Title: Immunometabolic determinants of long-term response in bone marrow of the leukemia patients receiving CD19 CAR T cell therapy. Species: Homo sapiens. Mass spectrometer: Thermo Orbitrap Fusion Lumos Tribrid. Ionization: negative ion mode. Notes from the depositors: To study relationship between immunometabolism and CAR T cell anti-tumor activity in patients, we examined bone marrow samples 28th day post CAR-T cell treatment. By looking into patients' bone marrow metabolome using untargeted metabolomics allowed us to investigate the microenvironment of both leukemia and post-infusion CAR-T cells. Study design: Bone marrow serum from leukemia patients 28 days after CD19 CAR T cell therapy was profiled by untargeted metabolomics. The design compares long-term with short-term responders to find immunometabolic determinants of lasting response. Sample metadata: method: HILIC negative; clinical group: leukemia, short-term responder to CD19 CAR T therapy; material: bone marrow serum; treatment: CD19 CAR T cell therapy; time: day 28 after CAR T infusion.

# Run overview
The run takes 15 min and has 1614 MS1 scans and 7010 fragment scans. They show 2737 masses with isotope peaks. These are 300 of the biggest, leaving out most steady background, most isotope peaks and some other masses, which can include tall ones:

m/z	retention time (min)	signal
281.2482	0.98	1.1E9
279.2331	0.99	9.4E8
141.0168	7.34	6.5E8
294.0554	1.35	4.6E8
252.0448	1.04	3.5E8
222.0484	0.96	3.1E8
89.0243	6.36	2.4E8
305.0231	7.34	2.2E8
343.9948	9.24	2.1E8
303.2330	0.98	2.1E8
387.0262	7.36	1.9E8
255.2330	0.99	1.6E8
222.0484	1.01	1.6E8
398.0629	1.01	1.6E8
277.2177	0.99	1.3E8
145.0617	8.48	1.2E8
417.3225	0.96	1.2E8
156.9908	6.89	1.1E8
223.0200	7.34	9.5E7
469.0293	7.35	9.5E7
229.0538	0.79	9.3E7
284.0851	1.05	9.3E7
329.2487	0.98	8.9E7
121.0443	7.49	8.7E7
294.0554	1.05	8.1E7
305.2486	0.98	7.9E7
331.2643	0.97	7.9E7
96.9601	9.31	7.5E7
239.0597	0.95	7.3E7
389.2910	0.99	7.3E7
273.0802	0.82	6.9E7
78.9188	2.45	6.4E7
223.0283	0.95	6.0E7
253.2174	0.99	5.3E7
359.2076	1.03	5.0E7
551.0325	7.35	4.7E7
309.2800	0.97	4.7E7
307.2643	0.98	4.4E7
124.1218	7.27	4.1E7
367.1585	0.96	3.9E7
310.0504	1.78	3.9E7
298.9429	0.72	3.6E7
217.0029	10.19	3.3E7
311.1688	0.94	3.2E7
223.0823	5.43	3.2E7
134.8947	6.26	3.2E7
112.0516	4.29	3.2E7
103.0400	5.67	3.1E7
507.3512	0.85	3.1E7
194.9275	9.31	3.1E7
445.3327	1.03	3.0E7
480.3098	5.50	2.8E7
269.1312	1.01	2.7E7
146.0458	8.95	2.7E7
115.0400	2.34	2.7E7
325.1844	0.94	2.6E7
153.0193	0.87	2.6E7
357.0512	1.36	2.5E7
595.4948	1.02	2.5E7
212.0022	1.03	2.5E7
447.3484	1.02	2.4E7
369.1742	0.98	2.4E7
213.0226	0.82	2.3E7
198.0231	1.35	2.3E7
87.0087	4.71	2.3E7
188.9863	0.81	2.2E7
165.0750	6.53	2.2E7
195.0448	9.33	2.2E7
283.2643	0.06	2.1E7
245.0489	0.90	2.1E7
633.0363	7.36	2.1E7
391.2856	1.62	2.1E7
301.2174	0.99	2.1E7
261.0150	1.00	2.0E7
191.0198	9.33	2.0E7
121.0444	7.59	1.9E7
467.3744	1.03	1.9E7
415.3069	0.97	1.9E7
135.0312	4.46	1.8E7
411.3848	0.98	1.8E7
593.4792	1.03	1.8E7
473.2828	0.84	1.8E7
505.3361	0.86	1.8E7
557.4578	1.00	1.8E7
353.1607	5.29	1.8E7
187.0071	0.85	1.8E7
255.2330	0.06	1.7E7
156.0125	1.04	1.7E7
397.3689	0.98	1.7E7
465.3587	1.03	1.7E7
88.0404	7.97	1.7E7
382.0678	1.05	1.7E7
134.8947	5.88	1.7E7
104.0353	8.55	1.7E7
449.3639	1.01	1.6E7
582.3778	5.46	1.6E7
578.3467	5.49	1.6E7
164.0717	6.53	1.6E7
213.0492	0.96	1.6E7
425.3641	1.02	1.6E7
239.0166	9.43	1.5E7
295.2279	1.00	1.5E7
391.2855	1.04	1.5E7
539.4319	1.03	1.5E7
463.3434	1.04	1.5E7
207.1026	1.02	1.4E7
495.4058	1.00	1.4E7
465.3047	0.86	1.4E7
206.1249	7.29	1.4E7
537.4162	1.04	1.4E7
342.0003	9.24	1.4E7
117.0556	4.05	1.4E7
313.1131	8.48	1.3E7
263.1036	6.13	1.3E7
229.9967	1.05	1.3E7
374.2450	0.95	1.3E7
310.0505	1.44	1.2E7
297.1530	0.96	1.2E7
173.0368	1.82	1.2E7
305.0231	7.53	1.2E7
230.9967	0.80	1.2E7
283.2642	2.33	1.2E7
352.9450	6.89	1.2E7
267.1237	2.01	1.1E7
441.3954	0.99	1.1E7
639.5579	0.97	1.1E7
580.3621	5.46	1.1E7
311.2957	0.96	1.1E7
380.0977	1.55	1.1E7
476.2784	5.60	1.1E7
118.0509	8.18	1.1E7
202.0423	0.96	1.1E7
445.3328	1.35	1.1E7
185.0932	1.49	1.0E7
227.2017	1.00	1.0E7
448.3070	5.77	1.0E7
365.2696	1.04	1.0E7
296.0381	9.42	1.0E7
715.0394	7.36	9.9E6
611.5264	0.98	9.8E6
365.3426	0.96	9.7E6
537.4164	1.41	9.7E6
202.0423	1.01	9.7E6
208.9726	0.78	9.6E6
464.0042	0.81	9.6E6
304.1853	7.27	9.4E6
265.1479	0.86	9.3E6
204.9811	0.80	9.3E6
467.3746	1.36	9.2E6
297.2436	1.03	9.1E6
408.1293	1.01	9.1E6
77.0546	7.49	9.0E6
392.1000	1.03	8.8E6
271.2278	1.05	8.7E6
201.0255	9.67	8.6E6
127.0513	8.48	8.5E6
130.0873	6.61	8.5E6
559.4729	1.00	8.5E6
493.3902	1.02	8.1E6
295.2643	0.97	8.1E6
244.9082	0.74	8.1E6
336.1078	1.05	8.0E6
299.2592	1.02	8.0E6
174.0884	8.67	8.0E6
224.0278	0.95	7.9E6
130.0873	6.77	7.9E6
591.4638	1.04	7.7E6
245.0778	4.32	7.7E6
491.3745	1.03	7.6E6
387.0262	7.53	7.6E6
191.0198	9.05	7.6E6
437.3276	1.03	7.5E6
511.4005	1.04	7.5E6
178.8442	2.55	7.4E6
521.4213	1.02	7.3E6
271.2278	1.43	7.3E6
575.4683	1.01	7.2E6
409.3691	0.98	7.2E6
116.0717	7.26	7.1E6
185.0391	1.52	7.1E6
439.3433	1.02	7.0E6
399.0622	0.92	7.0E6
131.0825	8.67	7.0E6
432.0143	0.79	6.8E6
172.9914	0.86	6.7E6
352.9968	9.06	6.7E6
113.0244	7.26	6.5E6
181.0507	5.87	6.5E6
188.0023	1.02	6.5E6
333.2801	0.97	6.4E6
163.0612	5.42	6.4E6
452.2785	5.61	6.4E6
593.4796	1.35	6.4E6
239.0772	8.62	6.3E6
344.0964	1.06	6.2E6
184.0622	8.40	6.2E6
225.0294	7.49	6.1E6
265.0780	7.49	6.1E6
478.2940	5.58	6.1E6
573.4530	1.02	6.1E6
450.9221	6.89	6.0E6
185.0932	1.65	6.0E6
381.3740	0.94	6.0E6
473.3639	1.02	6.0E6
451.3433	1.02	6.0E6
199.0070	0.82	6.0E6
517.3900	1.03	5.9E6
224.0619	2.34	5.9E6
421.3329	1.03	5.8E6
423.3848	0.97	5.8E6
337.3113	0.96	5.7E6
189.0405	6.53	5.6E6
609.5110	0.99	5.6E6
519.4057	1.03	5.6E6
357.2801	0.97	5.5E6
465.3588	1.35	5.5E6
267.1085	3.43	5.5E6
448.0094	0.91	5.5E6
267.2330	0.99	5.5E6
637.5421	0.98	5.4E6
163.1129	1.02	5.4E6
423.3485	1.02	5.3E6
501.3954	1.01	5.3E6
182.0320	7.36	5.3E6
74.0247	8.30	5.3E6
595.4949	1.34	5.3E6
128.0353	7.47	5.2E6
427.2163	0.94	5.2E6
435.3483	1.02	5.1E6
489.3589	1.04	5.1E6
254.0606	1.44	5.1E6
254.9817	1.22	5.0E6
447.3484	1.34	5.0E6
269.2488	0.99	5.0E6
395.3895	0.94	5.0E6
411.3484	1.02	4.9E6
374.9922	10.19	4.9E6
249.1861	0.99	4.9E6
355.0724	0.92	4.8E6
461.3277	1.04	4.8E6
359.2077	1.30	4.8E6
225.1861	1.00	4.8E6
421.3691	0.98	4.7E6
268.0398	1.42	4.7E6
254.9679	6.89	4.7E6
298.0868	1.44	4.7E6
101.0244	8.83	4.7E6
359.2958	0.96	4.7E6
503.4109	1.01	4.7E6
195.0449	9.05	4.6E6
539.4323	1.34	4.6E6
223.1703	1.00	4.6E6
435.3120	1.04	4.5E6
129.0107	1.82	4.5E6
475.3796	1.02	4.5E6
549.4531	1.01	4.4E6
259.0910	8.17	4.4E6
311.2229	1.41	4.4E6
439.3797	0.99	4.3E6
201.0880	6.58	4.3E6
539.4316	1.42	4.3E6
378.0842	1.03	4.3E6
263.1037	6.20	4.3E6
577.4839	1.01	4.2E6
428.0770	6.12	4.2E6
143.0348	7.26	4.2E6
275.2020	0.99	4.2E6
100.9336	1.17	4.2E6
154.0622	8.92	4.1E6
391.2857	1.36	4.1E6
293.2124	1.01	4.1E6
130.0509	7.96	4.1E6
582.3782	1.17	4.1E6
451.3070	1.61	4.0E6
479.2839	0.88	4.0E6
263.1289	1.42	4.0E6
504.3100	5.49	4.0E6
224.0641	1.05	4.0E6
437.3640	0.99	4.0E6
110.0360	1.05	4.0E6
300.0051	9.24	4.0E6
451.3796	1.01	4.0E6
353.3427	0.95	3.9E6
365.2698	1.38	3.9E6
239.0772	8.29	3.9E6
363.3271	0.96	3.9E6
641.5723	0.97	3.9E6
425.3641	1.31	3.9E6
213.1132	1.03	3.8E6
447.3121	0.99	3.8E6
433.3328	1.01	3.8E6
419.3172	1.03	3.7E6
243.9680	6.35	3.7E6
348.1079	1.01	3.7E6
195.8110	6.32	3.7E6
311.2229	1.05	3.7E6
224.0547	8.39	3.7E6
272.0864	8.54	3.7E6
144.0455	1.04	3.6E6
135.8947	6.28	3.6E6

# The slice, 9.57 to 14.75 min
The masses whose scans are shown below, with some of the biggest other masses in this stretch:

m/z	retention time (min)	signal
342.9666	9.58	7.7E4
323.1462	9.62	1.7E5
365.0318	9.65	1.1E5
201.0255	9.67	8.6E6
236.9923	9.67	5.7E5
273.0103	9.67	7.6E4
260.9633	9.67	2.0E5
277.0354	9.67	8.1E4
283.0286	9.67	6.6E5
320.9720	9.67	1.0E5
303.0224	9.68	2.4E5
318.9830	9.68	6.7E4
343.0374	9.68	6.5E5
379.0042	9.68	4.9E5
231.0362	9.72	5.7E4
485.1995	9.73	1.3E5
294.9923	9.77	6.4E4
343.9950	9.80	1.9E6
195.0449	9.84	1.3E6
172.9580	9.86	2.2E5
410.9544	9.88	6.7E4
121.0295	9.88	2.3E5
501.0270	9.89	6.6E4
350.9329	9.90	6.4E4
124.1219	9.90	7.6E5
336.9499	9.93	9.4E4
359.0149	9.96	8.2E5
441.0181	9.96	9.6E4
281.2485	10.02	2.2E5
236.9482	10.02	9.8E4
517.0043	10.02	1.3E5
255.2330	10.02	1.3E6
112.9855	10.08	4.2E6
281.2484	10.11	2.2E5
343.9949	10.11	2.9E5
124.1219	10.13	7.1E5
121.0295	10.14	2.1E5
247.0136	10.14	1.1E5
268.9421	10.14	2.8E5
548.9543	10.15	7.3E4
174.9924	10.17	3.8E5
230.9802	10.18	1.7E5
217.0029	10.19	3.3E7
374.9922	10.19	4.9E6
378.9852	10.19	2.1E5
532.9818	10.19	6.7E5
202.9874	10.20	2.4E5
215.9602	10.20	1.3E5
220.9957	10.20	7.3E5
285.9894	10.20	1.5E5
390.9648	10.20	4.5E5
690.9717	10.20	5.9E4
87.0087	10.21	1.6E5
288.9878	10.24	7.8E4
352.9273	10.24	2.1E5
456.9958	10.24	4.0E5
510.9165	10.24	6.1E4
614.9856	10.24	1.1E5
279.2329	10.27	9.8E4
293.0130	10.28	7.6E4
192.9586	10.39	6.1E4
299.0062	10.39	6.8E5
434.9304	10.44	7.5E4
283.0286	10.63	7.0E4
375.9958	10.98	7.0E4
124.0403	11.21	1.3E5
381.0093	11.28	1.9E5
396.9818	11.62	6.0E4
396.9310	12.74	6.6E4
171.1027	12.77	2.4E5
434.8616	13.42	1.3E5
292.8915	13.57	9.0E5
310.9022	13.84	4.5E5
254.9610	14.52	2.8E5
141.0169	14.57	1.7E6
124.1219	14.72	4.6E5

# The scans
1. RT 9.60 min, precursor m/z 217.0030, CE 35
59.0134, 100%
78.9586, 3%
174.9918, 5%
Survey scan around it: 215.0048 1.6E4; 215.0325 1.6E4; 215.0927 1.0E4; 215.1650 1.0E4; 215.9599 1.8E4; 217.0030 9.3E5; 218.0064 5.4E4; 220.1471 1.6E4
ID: Reads as inorganic or metal-containing ion. This scan alone may not settle the call. Estimated probability 0.78.

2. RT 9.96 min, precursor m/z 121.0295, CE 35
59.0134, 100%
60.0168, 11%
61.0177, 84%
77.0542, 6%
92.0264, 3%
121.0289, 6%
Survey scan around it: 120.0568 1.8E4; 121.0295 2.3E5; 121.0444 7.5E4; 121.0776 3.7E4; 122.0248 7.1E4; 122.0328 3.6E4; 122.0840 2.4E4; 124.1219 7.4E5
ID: Ion C7H5O2-, likely [M-H]- of C7H6O2; structure open.

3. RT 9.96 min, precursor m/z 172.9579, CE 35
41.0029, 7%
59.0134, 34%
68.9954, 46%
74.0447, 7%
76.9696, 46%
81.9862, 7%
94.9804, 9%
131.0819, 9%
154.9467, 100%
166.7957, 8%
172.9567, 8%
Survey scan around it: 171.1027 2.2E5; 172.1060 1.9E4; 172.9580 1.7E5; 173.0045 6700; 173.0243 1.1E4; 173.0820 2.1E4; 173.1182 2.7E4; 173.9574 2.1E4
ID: Reads as inorganic or metal-containing ion. Estimated probability 0.80.

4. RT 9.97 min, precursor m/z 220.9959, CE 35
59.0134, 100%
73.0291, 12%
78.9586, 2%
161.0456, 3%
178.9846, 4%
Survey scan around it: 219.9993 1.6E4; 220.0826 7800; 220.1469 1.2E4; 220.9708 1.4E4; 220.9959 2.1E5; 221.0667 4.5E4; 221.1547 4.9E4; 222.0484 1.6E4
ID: By mass alone: 73.0291 C3H5O2-, 59.0134 C2H3O2-.

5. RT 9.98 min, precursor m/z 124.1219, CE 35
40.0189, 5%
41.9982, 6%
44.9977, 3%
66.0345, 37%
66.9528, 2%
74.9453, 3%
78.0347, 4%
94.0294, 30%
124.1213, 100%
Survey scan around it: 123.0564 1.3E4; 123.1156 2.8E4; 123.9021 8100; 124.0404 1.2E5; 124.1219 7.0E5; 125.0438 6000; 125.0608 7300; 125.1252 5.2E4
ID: No annotation.

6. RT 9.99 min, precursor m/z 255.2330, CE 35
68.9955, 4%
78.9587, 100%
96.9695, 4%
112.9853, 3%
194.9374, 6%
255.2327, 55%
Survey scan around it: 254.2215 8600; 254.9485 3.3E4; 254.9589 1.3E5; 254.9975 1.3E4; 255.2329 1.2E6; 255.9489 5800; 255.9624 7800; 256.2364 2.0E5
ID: Best ion formula, uncertain: C16H31O2-. Much of the strong signal is not assigned to this ion.

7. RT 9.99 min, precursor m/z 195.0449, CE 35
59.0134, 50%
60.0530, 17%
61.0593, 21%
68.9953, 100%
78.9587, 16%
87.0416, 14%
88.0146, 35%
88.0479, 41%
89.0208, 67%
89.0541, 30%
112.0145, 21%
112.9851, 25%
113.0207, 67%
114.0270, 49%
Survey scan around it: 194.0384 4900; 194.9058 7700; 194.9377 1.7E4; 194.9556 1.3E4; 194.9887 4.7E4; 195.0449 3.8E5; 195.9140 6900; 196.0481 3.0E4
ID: By mass alone: 59.0134 C2H3O2-.

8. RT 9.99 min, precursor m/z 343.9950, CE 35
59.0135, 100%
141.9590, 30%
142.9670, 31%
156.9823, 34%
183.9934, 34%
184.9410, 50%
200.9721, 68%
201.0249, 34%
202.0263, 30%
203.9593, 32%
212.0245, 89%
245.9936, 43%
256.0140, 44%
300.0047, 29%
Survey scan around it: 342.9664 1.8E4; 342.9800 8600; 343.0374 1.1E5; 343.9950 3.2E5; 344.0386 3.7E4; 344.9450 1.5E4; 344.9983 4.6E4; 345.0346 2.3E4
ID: Reads as inorganic or metal-containing ion. Estimated probability 0.80.

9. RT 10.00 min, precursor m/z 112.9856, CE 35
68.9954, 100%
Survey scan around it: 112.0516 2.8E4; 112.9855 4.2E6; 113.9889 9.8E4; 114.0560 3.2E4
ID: Likely Trifluoroacetic acid, O=C(O)C(F)(F)F (C2HF3O2, [M-H]-). Estimated probability 0.76. Class: Carboxylic acids and derivatives.
Peaks:
  68.9954 CF3-
Structure candidates for C2HF3O2 [M-H]-, most likely first:
  Trifluoroacetic acid, O=C(O)C(F)(F)F (0.76)
  something else (0.24)

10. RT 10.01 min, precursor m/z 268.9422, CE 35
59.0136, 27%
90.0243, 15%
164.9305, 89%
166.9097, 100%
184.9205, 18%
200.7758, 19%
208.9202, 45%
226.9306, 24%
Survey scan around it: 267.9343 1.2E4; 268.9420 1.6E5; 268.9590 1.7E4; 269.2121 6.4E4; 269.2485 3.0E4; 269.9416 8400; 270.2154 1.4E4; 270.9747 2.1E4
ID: Reads as inorganic or metal-containing ion. Estimated probability 0.80.

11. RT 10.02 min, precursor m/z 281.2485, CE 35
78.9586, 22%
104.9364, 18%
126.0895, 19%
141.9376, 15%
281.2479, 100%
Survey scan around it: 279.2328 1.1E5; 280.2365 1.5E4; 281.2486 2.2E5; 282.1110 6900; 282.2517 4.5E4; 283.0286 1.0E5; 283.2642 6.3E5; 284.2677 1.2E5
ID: Best ion formula, uncertain: C18H33O2-.

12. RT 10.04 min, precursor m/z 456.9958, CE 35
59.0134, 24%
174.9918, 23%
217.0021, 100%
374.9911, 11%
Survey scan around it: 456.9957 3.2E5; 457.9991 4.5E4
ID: Reads as metal adduct ion. Estimated probability 0.57.

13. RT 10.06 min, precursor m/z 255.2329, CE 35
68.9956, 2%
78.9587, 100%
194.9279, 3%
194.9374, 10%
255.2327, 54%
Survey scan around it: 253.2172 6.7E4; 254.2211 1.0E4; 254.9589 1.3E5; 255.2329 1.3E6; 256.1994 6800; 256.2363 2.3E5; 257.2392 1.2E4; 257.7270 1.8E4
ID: Best ion formula, uncertain: C16H31O2-. Much of the strong signal is not assigned to this ion.

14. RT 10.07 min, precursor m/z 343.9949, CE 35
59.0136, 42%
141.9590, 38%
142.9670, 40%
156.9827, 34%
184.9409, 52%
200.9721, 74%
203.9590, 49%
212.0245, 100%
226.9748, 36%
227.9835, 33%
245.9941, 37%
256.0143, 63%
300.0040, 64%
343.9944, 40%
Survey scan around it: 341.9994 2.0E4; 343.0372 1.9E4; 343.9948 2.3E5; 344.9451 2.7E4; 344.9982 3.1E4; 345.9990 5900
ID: Reads as inorganic or metal-containing ion. Estimated probability 0.80.

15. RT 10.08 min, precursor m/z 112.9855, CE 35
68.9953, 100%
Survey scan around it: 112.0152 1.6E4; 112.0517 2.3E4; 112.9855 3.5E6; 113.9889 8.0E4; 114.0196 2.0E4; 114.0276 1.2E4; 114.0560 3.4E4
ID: Likely Trifluoroacetic acid, O=C(O)C(F)(F)F (C2HF3O2, [M-H]-). Estimated probability 0.76. Class: Carboxylic acids and derivatives.
Peaks:
  68.9953 CF3-
Structure candidates for C2HF3O2 [M-H]-, most likely first:
  Trifluoroacetic acid, O=C(O)C(F)(F)F (0.76)
  something else (0.24)

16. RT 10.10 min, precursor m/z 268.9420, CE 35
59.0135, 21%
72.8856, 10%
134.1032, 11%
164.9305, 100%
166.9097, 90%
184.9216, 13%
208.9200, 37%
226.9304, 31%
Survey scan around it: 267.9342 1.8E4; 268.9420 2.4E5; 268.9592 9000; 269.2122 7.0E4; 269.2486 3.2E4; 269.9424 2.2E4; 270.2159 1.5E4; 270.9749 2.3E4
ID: Reads as inorganic or metal-containing ion. Estimated probability 0.80.

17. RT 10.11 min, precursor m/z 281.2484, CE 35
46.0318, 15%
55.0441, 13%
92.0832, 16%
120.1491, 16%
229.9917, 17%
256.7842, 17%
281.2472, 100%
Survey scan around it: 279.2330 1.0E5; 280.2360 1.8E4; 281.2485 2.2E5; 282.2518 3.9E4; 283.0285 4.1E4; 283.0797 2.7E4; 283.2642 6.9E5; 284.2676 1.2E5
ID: Best ion formula, uncertain: C18H33O2-.

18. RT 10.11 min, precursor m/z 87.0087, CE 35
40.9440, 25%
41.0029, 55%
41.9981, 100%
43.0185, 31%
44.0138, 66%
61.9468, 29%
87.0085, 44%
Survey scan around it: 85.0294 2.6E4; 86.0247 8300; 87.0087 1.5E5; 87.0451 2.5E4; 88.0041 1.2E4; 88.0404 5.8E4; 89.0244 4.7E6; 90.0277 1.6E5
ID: The ion is C3H3O3-. Much of the strong signal is not assigned to this ion.

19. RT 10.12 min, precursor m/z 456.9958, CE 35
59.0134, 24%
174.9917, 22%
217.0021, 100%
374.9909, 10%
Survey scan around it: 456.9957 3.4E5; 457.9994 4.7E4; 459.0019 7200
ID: Reads as metal adduct ion. Estimated probability 0.57.

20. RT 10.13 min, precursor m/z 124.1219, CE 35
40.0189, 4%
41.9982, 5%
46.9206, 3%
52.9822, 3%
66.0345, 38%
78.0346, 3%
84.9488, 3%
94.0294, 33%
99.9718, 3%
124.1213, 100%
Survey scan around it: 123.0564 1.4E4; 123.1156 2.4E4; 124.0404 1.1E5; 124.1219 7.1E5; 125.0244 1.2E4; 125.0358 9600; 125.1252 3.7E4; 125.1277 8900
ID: No annotation.

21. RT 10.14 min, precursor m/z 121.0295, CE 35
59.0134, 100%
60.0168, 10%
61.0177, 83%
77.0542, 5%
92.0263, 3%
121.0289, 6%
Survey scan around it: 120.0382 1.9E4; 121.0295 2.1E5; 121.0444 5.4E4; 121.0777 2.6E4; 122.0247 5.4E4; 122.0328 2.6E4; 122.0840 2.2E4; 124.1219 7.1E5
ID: Ion C7H5O2-, likely [M-H]- of C7H6O2; structure open.

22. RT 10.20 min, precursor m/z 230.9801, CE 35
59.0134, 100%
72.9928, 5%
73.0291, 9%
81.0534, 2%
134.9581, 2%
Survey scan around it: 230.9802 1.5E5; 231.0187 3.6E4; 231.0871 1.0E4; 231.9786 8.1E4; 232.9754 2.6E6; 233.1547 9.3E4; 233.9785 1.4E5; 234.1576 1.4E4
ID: By mass alone: 73.0291 C3H5O2-, 72.9928 C2HO3-, 59.0134 C2H3O2-.

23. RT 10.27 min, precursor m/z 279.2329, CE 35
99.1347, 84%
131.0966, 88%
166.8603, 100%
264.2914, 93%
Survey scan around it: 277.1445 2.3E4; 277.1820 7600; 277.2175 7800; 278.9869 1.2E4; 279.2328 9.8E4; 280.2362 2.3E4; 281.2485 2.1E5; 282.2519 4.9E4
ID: Best ion formula, uncertain: C18H31O2-. Much of the strong signal is not assigned to this ion.

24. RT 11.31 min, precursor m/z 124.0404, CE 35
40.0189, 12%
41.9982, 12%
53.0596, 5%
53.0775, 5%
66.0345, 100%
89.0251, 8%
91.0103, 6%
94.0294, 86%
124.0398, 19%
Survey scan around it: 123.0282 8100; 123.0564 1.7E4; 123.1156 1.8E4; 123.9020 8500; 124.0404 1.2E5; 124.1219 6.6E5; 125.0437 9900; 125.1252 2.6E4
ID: The ion is C6H6NO2-. Estimated probability 1.00.
Peaks:
  124.0398 precursor
  94.0294 C5H4NO-
  66.0345 C4H4N-
  41.9982 CNO-
  40.0189 C2H2N-

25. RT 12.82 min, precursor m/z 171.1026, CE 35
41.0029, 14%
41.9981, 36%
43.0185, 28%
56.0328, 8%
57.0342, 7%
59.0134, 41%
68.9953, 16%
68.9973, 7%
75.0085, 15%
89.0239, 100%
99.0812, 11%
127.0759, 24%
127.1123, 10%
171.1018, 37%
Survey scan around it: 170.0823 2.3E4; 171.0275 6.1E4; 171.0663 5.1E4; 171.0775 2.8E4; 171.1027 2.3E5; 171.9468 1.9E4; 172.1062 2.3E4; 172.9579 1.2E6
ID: The ion is C9H15O3-. Estimated probability 1.00.
Peaks:
  171.1018 precursor
  127.1123 C8H15O-
  127.0759 C7H11O2-
  99.0812 C6H11O-
  89.0239 C3H5O3-
  75.0085 C2H3O3-
  68.9973 C3HO2-
  59.0134 C2H3O2-
  57.0342 C3H5O-
  43.0185 C2H3O-
  41.0029 C2HO-

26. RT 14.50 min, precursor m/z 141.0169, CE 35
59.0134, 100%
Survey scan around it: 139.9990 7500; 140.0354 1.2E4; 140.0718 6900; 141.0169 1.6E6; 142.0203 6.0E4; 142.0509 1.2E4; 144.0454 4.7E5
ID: Likely salt cluster ion: C4H6O4Na-. Estimated probability 0.97.

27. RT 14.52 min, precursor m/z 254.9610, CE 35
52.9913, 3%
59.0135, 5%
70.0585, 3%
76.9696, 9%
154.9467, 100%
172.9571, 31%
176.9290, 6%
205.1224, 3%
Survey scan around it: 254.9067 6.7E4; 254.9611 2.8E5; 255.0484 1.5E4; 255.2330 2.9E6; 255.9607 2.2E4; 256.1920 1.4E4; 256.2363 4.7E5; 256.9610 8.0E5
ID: Reads as inorganic or metal-containing ion. Estimated probability 0.80. The spectrum may be mixed.

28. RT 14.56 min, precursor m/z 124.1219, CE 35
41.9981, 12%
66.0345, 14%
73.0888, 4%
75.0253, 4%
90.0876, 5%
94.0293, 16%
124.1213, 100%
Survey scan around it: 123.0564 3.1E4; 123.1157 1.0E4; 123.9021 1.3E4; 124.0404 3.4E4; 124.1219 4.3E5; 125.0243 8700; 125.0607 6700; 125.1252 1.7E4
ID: Unassigned.

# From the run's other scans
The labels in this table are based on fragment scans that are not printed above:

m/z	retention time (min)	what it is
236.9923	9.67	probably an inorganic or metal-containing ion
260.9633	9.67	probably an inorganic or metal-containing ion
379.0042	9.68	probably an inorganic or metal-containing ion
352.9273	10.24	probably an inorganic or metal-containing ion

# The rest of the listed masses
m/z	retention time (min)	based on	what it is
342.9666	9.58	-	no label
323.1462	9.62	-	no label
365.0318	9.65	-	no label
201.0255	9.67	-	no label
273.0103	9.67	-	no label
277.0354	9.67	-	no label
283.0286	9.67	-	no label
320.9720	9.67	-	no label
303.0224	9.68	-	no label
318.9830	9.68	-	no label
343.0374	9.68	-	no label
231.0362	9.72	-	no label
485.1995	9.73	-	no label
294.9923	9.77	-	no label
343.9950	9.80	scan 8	probably an inorganic or metal-containing ion
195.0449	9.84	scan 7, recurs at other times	no label (perhaps background, or a peak's tail)
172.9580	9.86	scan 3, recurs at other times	probably an inorganic or metal-containing ion (perhaps background, or a peak's tail)
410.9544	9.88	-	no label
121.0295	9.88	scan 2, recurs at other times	probably C7H6O2 [M-H]- (perhaps background, or a peak's tail)
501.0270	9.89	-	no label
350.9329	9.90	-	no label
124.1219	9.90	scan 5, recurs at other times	no label (perhaps background, or a peak's tail)
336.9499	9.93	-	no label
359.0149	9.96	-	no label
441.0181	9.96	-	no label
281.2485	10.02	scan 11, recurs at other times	tentatively C18H33O2- (perhaps background, or a peak's tail)
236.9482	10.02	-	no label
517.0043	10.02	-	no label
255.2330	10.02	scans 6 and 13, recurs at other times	tentatively C16H31O2- (the spectrum may be mixed) (perhaps background, or a peak's tail)
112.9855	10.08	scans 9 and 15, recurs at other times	likely Trifluoroacetic acid, C2HF3O2 [M-H]-, usually a lab contaminant (perhaps background, or a peak's tail)
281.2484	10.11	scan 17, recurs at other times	tentatively C18H33O2- (perhaps background, or a peak's tail)
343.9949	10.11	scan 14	probably an inorganic or metal-containing ion
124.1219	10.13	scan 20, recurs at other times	no label (perhaps background, or a peak's tail)
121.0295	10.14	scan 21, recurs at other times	probably C7H6O2 [M-H]- (perhaps background, or a peak's tail)
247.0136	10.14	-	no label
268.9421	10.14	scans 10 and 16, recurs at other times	probably an inorganic or metal-containing ion (perhaps background, or a peak's tail)
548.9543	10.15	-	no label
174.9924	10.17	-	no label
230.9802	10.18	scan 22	no label
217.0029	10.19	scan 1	probably an inorganic or metal-containing ion
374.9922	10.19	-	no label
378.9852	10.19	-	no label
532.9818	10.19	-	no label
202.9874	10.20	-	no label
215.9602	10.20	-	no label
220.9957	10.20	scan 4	no label
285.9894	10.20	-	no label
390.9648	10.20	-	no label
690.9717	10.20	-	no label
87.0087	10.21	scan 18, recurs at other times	probably C3H3O3- (the spectrum may be mixed) (perhaps background, or a peak's tail)
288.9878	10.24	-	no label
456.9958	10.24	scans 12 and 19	probably a metal adduct ion
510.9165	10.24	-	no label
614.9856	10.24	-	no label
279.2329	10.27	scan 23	tentatively C18H31O2- (the spectrum may be mixed)
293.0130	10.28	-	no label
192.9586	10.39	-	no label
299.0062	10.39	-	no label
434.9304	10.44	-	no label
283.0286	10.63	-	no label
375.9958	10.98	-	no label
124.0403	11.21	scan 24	C6H6NO2-
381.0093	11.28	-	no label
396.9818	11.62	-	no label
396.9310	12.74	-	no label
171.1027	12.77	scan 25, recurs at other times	C9H15O3- (perhaps background, or a peak's tail)
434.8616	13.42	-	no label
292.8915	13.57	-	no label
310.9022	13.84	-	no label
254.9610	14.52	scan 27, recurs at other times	probably an inorganic or metal-containing ion (perhaps background, or a peak's tail)
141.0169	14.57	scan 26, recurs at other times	probably a salt cluster ion (perhaps background, or a peak's tail)
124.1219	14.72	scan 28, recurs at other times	no label (perhaps background, or a peak's tail)